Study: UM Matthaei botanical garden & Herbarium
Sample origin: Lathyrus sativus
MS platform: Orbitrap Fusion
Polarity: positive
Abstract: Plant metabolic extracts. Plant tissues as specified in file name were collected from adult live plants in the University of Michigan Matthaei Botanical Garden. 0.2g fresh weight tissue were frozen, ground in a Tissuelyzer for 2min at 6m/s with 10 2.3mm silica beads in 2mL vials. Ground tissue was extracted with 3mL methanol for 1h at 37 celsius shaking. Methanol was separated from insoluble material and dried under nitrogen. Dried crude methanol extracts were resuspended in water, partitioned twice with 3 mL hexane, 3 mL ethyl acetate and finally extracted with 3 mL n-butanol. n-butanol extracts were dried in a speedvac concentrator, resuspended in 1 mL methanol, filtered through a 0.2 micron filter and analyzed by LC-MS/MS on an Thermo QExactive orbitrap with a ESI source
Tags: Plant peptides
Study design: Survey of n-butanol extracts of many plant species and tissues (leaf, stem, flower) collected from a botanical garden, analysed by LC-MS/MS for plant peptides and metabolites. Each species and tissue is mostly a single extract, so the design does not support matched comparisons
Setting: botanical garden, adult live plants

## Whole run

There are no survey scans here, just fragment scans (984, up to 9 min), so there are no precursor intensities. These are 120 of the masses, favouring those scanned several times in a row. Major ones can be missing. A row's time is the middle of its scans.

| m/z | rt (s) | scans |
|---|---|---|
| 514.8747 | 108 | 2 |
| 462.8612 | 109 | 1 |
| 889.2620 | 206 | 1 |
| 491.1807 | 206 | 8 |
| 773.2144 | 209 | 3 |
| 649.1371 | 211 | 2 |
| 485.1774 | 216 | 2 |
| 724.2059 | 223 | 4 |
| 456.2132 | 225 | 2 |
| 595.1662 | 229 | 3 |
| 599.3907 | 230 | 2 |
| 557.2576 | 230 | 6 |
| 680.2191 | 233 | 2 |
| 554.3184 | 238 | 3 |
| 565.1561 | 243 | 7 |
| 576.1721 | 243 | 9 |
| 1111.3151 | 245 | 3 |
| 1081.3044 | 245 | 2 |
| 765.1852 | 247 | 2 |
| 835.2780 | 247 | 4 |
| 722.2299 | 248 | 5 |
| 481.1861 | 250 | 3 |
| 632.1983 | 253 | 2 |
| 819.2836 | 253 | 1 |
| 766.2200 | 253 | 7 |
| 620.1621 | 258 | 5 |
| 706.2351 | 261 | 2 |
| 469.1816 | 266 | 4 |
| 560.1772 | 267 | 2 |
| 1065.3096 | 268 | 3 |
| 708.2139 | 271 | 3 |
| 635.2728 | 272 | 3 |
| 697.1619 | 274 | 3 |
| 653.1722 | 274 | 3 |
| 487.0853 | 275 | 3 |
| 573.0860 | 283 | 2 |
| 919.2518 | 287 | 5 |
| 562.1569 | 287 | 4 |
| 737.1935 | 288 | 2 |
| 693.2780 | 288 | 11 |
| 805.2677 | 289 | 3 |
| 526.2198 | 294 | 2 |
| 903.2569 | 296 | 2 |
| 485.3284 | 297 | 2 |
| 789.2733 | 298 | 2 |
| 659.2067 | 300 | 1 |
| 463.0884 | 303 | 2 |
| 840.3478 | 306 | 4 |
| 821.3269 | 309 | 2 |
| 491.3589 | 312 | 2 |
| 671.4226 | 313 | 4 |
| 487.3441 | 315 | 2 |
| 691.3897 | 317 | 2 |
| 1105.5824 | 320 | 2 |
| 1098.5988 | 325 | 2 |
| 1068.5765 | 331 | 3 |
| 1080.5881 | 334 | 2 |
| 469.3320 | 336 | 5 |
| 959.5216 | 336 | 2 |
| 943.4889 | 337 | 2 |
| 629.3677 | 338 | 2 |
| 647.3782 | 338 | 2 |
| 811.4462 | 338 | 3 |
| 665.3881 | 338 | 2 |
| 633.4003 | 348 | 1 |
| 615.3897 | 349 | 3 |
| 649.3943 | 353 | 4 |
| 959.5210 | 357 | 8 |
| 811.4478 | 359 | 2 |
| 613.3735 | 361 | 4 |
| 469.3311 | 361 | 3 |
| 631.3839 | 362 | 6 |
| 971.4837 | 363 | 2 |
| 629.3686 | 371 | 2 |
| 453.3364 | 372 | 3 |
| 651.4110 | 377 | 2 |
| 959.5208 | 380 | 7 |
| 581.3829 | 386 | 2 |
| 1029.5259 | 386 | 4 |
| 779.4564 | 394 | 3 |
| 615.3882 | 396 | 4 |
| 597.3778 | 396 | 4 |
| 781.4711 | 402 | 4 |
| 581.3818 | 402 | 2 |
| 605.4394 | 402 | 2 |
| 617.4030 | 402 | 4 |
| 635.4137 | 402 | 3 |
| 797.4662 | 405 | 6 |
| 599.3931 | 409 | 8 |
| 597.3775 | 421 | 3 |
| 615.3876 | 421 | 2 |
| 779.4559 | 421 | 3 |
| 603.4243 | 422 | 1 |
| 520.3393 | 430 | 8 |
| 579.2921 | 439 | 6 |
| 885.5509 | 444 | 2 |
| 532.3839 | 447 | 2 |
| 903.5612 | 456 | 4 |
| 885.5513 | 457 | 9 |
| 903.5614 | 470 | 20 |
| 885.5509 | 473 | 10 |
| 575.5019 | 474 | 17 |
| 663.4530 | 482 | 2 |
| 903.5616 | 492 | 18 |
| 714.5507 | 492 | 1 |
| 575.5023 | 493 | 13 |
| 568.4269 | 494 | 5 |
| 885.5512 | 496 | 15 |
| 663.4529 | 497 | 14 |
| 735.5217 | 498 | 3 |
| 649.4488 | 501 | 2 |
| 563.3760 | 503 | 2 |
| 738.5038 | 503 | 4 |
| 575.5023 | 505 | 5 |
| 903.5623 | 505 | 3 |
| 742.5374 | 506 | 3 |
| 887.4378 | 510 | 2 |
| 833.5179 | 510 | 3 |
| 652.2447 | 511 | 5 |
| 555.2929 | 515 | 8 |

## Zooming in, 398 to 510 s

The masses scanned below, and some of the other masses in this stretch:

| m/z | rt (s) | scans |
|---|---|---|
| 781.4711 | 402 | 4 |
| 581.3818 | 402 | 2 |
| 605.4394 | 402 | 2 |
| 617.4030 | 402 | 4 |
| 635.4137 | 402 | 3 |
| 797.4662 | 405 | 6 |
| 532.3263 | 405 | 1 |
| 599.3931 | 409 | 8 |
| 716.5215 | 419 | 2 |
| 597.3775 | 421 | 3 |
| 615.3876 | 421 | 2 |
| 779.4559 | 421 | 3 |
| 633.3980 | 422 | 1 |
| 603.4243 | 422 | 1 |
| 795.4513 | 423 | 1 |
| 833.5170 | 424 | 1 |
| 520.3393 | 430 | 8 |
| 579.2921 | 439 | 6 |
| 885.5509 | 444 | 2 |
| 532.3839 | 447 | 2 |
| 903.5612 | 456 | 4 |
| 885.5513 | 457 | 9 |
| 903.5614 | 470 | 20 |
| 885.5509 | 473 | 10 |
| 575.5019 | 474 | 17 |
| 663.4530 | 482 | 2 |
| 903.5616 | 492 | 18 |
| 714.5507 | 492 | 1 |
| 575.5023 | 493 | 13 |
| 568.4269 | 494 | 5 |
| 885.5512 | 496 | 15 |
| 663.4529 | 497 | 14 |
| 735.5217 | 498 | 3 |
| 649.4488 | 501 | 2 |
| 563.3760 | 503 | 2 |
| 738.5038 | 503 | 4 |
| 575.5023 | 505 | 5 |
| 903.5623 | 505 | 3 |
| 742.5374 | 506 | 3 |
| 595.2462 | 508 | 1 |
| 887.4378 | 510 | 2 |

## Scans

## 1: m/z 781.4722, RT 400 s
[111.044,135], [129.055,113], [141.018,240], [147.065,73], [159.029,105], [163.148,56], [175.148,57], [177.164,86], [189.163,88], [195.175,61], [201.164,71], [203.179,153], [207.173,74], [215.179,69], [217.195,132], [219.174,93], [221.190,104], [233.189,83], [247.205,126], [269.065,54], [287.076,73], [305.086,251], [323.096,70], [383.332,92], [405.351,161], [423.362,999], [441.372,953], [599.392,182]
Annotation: Likely formula C42H68O13 ([M+H]+, ion C42H69O13+). Class: Prenol lipids.
Fragment ions: 111.044 = C6H7O2+; 129.055 = C6H9O3+; 141.018 = C6H5O4+; 147.065 = C6H11O4+; 159.029 = C6H7O5+; 163.148 = C12H19+; 175.148 = C13H19+; 177.164 = C13H21+; 189.163 = C14H21+; 195.175 = C13H23O+; 201.164 = C15H21+; 203.179 = C15H23+; 215.179 = C16H23+; 217.195 = C16H25+; 219.174 = C15H23O+; 221.190 = C15H25O+; 233.189 = C16H25O+; 247.205 = C17H27O+; 269.065 = C12H13O7+; 287.076 = C12H15O8+; 305.086 = C12H17O9+; 383.332 = C27H43O+; 405.351 = C30H45+; 423.362 = C30H47O+; 441.372 = C30H49O2+; 599.392 = C36H55O7+

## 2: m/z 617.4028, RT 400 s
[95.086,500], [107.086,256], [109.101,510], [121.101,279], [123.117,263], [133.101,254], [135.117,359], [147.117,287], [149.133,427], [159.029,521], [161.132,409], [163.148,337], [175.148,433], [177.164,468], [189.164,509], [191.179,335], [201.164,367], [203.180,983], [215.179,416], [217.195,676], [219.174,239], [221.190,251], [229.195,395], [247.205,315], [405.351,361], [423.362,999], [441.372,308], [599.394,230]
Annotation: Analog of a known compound (CC(=O)OCC1(C)C(OC(C)=O)CCC2(C)CC3CCC4C(=CC(=O)C5C(C)(C)C(OC(C)=O)CCC45C)CC3(C)CC21); mass difference +18.0106, +H2O. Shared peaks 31, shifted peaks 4. That gives C36H57O8+. Likely change: water added: a hydrated form, or a less dehydrated ion of the same compound. Treat the relationship as a lead only.
Fragment ions: 95.086 = C7H11+; 107.086 = C8H11+; 109.101 = C8H13+; 121.101 = C9H13+; 123.117 = C9H15+; 133.101 = C10H13+; 135.117 = C10H15+; 147.117 = C11H15+; 149.133 = C11H17+; 159.029 = C6H7O5+; 161.132 = C12H17+; 163.148 = C12H19+; 175.148 = C13H19+; 177.164 = C13H21+; 189.164 = C14H21+; 191.179 = C14H23+; 201.164 = C15H21+; 203.180 = C15H23+; 215.179 = C16H23+; 217.195 = C16H25+; 219.174 = C15H23O+; 221.190 = C15H25O+; 229.195 = C17H25+; 247.205 = C17H27O+; 405.351 = C30H45+; 423.362 = C30H47O+; 441.372 = C30H49O2+; 599.394 = C36H55O7+ loss of H2O

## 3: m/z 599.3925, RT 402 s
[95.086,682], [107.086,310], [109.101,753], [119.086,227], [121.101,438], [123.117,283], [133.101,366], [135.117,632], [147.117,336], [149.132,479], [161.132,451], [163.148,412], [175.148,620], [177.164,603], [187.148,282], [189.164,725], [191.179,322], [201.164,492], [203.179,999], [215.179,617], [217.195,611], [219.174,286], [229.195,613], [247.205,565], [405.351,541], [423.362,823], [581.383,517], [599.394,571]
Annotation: Composition C36H55O7+; not identified further.
Fragment ions: 95.086 = C7H11+; 107.086 = C8H11+; 109.101 = C8H13+; 119.086 = C9H11+; 121.101 = C9H13+; 123.117 = C9H15+; 133.101 = C10H13+; 135.117 = C10H15+; 147.117 = C11H15+; 149.132 = C11H17+; 161.132 = C12H17+; 163.148 = C12H19+; 175.148 = C13H19+; 177.164 = C13H21+; 187.148 = C14H19+; 189.164 = C14H21+; 191.179 = C14H23+; 201.164 = C15H21+; 203.179 = C15H23+; 215.179 = C16H23+; 217.195 = C16H25+; 219.174 = C15H23O+; 229.195 = C17H25+; 247.205 = C17H27O+; 405.351 = C30H45+; 423.362 = C30H47O+; 581.383 = C36H53O6+ loss of H2O; 599.394 = C36H55O7+ (precursor)

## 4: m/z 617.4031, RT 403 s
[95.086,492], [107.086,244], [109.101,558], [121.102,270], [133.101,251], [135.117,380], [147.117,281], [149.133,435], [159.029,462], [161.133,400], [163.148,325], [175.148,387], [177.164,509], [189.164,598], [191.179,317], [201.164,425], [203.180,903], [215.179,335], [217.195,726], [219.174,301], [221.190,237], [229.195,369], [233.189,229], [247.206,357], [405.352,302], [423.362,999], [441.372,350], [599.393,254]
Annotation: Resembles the [M+H]+ spectrum of a known compound (CC(=O)OCC1(C)C(OC(C)=O)CCC2(C)CC3CCC4C(=CC(=O)C5C(C)(C)C(OC(C)=O)CCC45C)CC3(C)CC21, m/z 599.3942); the precursor differs by +H2O. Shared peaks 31, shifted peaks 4. Ion formula C36H57O8+. Likely change: water added: a hydrated form, or a less dehydrated ion of the same compound. Treat the relationship as a lead only.
Fragment ions: 95.086 = C7H11+; 107.086 = C8H11+; 109.101 = C8H13+; 121.102 = C9H13+; 133.101 = C10H13+; 135.117 = C10H15+; 147.117 = C11H15+; 149.133 = C11H17+; 159.029 = C6H7O5+; 161.133 = C12H17+; 163.148 = C12H19+; 175.148 = C13H19+; 177.164 = C13H21+; 189.164 = C14H21+; 191.179 = C14H23+; 201.164 = C15H21+; 203.180 = C15H23+; 215.179 = C16H23+; 217.195 = C16H25+; 219.174 = C15H23O+; 221.190 = C15H25O+; 229.195 = C17H25+; 233.189 = C16H25O+; 247.206 = C17H27O+; 405.352 = C30H45+; 423.362 = C30H47O+; 441.372 = C30H49O2+; 599.393 = C36H55O7+ loss of H2O

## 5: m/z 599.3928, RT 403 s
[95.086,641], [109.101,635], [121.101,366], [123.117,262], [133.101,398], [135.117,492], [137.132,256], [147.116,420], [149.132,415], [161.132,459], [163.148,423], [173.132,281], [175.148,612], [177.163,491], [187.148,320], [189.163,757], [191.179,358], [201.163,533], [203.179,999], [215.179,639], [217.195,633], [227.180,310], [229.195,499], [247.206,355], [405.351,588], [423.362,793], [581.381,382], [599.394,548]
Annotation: Composition C36H55O7+; not identified further.
Fragment ions: 95.086 = C7H11+; 109.101 = C8H13+; 121.101 = C9H13+; 123.117 = C9H15+; 133.101 = C10H13+; 135.117 = C10H15+; 137.132 = C10H17+; 147.116 = C11H15+; 149.132 = C11H17+; 161.132 = C12H17+; 163.148 = C12H19+; 173.132 = C13H17+; 175.148 = C13H19+; 177.163 = C13H21+; 187.148 = C14H19+; 189.163 = C14H21+; 191.179 = C14H23+; 201.163 = C15H21+; 203.179 = C15H23+; 215.179 = C16H23+; 217.195 = C16H25+; 227.180 = C17H23+; 229.195 = C17H25+; 247.206 = C17H27O+; 405.351 = C30H45+; 423.362 = C30H47O+; 599.394 = C36H55O7+ (precursor)

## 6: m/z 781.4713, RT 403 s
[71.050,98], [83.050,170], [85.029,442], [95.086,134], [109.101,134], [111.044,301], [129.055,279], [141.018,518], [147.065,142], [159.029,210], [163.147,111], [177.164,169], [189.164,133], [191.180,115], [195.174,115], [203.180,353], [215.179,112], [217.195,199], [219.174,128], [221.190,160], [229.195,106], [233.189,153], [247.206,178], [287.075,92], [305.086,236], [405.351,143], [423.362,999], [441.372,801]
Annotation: Likely formula C42H68O13 ([M+H]+, ion C42H69O13+). Class: Prenol lipids.
Fragment ions: 71.050 = C4H7O+; 83.050 = C5H7O+; 85.029 = C4H5O2+; 95.086 = C7H11+; 109.101 = C8H13+; 111.044 = C6H7O2+; 129.055 = C6H9O3+; 141.018 = C6H5O4+; 147.065 = C6H11O4+; 159.029 = C6H7O5+; 177.164 = C13H21+; 189.164 = C14H21+; 191.180 = C14H23+; 195.174 = C13H23O+; 203.180 = C15H23+; 215.179 = C16H23+; 217.195 = C16H25+; 219.174 = C15H23O+; 221.190 = C15H25O+; 229.195 = C17H25+; 247.206 = C17H27O+; 305.086 = C12H17O9+; 405.351 = C30H45+; 423.362 = C30H47O+; 441.372 = C30H49O2+

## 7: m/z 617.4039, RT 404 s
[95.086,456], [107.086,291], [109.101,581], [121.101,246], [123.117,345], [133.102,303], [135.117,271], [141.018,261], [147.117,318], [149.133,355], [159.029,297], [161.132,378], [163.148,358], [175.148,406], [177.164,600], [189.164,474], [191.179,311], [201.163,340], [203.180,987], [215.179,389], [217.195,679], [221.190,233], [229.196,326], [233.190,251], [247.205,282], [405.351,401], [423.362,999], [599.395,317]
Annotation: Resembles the [M+H]+ spectrum of a known compound (CC(=O)OCC1(C)C(OC(C)=O)CCC2(C)CC3CCC4C(=CC(=O)C5C(C)(C)C(OC(C)=O)CCC45C)CC3(C)CC21, m/z 599.3942); the precursor differs by +H2O. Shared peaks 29, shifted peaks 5. That gives C36H57O8+. The link is tentative.
Fragment ions: 95.086 = C7H11+; 107.086 = C8H11+; 109.101 = C8H13+; 121.101 = C9H13+; 123.117 = C9H15+; 133.102 = C10H13+; 135.117 = C10H15+; 141.018 = C6H5O4+; 147.117 = C11H15+; 149.133 = C11H17+; 159.029 = C6H7O5+; 161.132 = C12H17+; 163.148 = C12H19+; 175.148 = C13H19+; 177.164 = C13H21+; 189.164 = C14H21+; 191.179 = C14H23+; 203.180 = C15H23+; 217.195 = C16H25+; 221.190 = C15H25O+; 229.196 = C17H25+; 233.190 = C16H25O+; 247.205 = C17H27O+; 405.351 = C30H45+; 423.362 = C30H47O+; 599.395 = C36H55O7+ loss of H2O

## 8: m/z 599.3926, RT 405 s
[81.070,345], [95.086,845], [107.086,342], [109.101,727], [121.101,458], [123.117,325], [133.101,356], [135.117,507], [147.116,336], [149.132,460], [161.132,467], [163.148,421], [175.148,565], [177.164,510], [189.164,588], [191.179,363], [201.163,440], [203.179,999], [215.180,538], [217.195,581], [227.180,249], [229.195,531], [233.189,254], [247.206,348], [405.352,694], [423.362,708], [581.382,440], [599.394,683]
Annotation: Composition C36H55O7+; not identified further.
Fragment ions: 81.070 = C6H9+; 95.086 = C7H11+; 107.086 = C8H11+; 109.101 = C8H13+; 121.101 = C9H13+; 123.117 = C9H15+; 133.101 = C10H13+; 135.117 = C10H15+; 147.116 = C11H15+; 149.132 = C11H17+; 161.132 = C12H17+; 163.148 = C12H19+; 175.148 = C13H19+; 177.164 = C13H21+; 189.164 = C14H21+; 191.179 = C14H23+; 201.163 = C15H21+; 203.179 = C15H23+; 215.180 = C16H23+; 217.195 = C16H25+; 227.180 = C17H23+; 229.195 = C17H25+; 233.189 = C16H25O+; 247.206 = C17H27O+; 405.352 = C30H45+; 423.362 = C30H47O+; 581.382 = C36H53O6+ loss of H2O; 599.394 = C36H55O7+ (precursor)

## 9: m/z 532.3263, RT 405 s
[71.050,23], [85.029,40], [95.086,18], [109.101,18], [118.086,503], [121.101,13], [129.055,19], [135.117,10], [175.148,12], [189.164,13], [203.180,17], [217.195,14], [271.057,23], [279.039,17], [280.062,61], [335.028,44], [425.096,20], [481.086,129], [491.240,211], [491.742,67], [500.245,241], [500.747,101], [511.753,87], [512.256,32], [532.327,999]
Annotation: Best ion formula, uncertain: C30H46NO7+.

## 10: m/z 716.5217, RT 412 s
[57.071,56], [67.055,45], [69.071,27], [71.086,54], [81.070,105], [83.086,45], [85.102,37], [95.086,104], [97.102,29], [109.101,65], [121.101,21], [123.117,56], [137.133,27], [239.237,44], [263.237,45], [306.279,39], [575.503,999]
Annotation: Level 3: PE 34:2 | C39H74NO8P | [M+H]+. Only the total of carbons and double bonds is known.
Fragment ions: 57.071 = C4H9+; 67.055 = C5H7+; 71.086 = C5H11+; 81.070 = C6H9+; 83.086 = C6H11+; 95.086 = C7H11+; 109.101 = C8H13+; 123.117 = C9H15+; 239.237 = C16H31O+; 263.237 = C18H31O+; 575.503 = C37H67O4+

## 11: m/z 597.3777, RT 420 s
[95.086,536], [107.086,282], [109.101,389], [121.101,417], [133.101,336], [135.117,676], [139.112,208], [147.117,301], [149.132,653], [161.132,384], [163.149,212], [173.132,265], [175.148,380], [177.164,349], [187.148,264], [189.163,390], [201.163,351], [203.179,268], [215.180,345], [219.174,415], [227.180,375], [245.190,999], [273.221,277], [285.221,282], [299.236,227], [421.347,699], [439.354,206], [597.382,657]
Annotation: Level 3: related to the [M+H]+ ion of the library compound, CC(=O)OCC1(C)C(OC(C)=O)CCC2(C)CC3CCC4C(=CC(=O)C5C(C)(C)C(OC(C)=O)CCC45C)CC3(C)CC21, with -H2 (-2.0157 Da). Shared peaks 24, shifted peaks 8. Formula C36H52O7, [M+H]+. The formula is firmer than the structure.
Fragment ions: 95.086 = C7H11+; 107.086 = C8H11+; 109.101 = C8H13+; 121.101 = C9H13+; 133.101 = C10H13+; 135.117 = C10H15+; 147.117 = C11H15+; 149.132 = C11H17+; 161.132 = C12H17+; 163.149 = C12H19+; 173.132 = C13H17+; 175.148 = C13H19+; 177.164 = C13H21+; 187.148 = C14H19+; 189.163 = C14H21+; 201.163 = C15H21+; 203.179 = C15H23+; 215.180 = C16H23+; 219.174 = C15H23O+; 227.180 = C17H23+; 245.190 = C17H25O+; 421.347 = C30H45O+; 597.382 = C36H53O7+ (precursor)

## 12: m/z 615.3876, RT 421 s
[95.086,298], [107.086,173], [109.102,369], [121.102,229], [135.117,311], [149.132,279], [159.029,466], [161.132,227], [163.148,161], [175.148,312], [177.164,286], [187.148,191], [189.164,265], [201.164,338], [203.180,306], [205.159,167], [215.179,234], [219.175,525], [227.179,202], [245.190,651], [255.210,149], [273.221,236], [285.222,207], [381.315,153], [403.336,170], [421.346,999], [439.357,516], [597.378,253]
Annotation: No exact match. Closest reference: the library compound, CC(=O)OCC1(C)C(OC(C)=O)CCC2(C)CC3CCC4C(=CC(=O)C5C(C)(C)C(OC(C)=O)CCC45C)CC3(C)CC21 ([M+H]+ 599.3942), shifted by +15.9949 (+O). 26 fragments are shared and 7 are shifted. Formula C36H54O8, [M+H]+. Treat the relationship as a lead only.
Fragment ions: 95.086 = C7H11+; 107.086 = C8H11+; 109.102 = C8H13+; 121.102 = C9H13+; 135.117 = C10H15+; 149.132 = C11H17+; 161.132 = C12H17+; 163.148 = C12H19+; 175.148 = C13H19+; 177.164 = C13H21+; 187.148 = C14H19+; 189.164 = C14H21+; 201.164 = C15H21+; 203.180 = C15H23+; 205.159 = C14H21O+; 215.179 = C16H23+; 219.175 = C15H23O+; 227.179 = C17H23+; 245.190 = C17H25O+; 255.210 = C19H27+; 273.221 = C19H29O+; 421.346 = C30H45O+; 439.357 = C30H47O2+; 597.378 = C36H53O7+ loss of H2O

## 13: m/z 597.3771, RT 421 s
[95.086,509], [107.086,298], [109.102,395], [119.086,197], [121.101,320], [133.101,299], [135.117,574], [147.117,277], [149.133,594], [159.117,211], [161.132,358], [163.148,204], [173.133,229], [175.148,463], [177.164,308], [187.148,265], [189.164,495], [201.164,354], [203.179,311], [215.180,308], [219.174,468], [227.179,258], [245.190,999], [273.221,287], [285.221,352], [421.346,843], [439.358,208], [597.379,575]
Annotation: Comes out with scan 12, and the two masses fit one molecule, C36H54O8, as [M+H]+ there and [M+H-H2O]+ here. So this ion is probably C36H53O7+.
Fragment ions: 95.086 = C7H11+; 107.086 = C8H11+; 109.102 = C8H13+; 119.086 = C9H11+; 121.101 = C9H13+; 133.101 = C10H13+; 135.117 = C10H15+; 147.117 = C11H15+; 149.133 = C11H17+; 159.117 = C12H15+; 161.132 = C12H17+; 163.148 = C12H19+; 173.133 = C13H17+; 175.148 = C13H19+; 177.164 = C13H21+; 187.148 = C14H19+; 189.164 = C14H21+; 201.164 = C15H21+; 203.179 = C15H23+; 215.180 = C16H23+; 219.174 = C15H23O+; 227.179 = C17H23+; 245.190 = C17H25O+; 421.346 = C30H45O+; 597.379 = C36H53O7+ (precursor)

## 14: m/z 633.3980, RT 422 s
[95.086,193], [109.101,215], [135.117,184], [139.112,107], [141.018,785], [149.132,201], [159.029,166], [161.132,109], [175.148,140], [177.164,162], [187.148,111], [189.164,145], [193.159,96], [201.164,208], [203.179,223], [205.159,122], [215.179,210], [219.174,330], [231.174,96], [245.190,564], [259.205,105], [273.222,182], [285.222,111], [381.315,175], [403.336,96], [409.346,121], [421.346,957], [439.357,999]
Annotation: Composition C36H57O9+; not identified further.
Fragment ions: 95.086 = C7H11+; 109.101 = C8H13+; 135.117 = C10H15+; 139.112 = C9H15O+; 141.018 = C6H5O4+; 149.132 = C11H17+; 159.029 = C6H7O5+; 161.132 = C12H17+; 175.148 = C13H19+; 177.164 = C13H21+; 187.148 = C14H19+; 189.164 = C14H21+; 193.159 = C13H21O+; 201.164 = C15H21+; 203.179 = C15H23+; 205.159 = C14H21O+; 215.179 = C16H23+; 219.174 = C15H23O+; 231.174 = C16H23O+; 245.190 = C17H25O+; 259.205 = C18H27O+; 273.222 = C19H29O+; 285.222 = C20H29O+; 381.315 = C27H41O+; 403.336 = C30H43+; 409.346 = C29H45O+; 421.346 = C30H45O+; 439.357 = C30H47O2+

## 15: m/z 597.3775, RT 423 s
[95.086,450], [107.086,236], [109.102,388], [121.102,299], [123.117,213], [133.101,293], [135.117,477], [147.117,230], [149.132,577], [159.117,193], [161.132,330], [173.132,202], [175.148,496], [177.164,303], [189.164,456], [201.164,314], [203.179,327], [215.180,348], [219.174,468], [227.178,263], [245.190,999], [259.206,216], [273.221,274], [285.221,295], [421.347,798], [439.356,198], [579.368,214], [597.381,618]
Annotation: Comes out with scan 12, and together they fit one molecule, C36H54O8, as [M+H]+ there and [M+H-H2O]+ here. The ion is then C36H53O7+.
Fragment ions: 95.086 = C7H11+; 107.086 = C8H11+; 109.102 = C8H13+; 121.102 = C9H13+; 123.117 = C9H15+; 133.101 = C10H13+; 135.117 = C10H15+; 147.117 = C11H15+; 149.132 = C11H17+; 159.117 = C12H15+; 161.132 = C12H17+; 173.132 = C13H17+; 175.148 = C13H19+; 177.164 = C13H21+; 189.164 = C14H21+; 201.164 = C15H21+; 215.180 = C16H23+; 219.174 = C15H23O+; 245.190 = C17H25O+; 421.347 = C30H45O+; 579.368 = C36H51O6+ loss of H2O; 597.381 = C36H53O7+ (precursor)

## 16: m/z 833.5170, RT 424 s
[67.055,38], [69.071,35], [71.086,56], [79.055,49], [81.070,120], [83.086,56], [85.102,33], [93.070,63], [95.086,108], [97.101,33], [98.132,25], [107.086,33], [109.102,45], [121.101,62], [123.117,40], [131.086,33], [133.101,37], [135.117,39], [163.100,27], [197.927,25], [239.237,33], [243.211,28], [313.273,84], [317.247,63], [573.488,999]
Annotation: Likely formula C43H77O13P ([M+H]+, ion C43H78O13P+). Class: Glycerophospholipids.
Fragment ions: 71.086 = C5H11+; 79.055 = C6H7+; 81.070 = C6H9+; 83.086 = C6H11+; 93.070 = C7H9+; 95.086 = C7H11+; 109.102 = C8H13+; 121.101 = C9H13+; 313.273 = C19H37O3+; 317.247 = C21H33O2+; 573.488 = C37H65O4+

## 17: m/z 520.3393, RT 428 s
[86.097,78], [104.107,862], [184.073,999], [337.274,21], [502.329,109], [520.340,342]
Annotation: [M+H]+ of LPC 18:2, C26H50NO7P (rule-based lipid annotation).
Fragment ions: 86.097 = C5H12N+; 104.107 = C5H14NO+; 184.073 = C5H15NO4P+; 502.329 = C26H49NO6P+ loss of H2O; 520.340 = C26H51NO7P+ (precursor)

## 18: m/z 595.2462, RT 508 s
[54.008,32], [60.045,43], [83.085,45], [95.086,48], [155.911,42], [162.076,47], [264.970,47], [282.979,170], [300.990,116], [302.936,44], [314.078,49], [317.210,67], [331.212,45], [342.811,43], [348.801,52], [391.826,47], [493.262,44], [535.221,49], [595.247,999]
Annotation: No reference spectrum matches. Formula: undetermined. By mass alone: 95.086 C7H11+, 83.085 C6H11+, 60.045 C2H6NO+.

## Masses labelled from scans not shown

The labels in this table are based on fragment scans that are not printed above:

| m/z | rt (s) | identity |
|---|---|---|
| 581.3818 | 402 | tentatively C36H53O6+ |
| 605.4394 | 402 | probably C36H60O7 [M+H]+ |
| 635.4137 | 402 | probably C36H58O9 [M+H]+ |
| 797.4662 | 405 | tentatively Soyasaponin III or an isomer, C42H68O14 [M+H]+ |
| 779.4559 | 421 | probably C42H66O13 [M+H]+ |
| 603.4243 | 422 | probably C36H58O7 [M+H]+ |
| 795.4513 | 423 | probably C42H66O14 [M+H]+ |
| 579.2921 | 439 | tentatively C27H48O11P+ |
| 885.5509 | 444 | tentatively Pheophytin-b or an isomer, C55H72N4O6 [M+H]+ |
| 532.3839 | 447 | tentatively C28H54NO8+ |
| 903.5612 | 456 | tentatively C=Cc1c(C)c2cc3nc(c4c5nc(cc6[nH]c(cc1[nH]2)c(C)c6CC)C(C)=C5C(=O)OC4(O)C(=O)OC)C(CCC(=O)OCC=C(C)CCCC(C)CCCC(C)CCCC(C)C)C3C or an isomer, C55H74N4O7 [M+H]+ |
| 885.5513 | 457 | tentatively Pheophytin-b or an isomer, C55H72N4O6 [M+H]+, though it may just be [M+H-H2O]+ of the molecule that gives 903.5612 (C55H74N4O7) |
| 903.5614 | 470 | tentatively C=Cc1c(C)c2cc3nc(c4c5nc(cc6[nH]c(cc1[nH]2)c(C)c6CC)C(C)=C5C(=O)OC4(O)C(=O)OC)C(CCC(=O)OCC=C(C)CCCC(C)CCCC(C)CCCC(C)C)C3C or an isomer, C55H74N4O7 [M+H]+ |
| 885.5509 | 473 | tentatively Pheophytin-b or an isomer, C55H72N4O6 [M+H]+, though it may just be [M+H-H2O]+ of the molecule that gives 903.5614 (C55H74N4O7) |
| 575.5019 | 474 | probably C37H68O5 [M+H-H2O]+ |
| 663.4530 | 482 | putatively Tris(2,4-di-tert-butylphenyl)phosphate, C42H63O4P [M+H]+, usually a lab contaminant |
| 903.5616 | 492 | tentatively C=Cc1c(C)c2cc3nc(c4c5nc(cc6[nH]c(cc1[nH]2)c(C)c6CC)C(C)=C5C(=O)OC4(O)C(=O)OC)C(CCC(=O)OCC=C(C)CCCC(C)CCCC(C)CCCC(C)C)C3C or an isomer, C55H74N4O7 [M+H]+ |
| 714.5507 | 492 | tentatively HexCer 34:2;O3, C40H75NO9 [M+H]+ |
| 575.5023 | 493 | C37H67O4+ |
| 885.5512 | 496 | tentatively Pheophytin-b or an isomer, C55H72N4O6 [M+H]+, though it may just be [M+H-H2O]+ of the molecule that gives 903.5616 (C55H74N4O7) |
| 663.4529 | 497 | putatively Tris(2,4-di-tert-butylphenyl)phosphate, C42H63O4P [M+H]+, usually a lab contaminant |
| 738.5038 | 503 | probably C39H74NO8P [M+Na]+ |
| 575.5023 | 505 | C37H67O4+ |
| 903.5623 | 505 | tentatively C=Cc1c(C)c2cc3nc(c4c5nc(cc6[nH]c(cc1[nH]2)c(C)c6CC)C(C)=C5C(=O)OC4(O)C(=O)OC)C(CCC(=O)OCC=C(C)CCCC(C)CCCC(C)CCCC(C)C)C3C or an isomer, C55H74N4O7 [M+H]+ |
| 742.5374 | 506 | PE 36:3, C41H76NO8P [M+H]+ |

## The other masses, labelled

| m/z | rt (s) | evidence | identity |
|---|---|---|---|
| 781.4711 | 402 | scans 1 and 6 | probably C42H68O13 [M+H]+ |
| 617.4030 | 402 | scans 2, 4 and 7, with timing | probably [M+H-H2O]+ of the molecule that gives 635.4137 (C36H58O9) |
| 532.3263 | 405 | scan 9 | tentatively C30H46NO7+ |
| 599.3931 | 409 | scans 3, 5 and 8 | C36H55O7+ |
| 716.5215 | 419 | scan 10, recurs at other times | PE 34:2, C39H74NO8P [M+H]+ (perhaps background, or a peak's tail) |
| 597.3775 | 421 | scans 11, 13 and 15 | probably C36H52O7 [M+H]+ |
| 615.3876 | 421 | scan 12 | probably C36H54O8 [M+H]+ |
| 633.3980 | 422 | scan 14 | C36H57O9+ |
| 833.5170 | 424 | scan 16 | probably C43H77O13P [M+H]+ |
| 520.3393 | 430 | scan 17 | LPC 18:2, C26H50NO7P [M+H]+ |
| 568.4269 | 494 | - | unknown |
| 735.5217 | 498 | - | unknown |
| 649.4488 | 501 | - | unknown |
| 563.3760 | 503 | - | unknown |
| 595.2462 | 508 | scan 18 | unknown |
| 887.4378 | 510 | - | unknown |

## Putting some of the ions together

- At 402 s, 2 masses probably come from one molecule, C36H58O9: 635.4137 [M+H]+ and 617.4030 [M+H-H2O]+.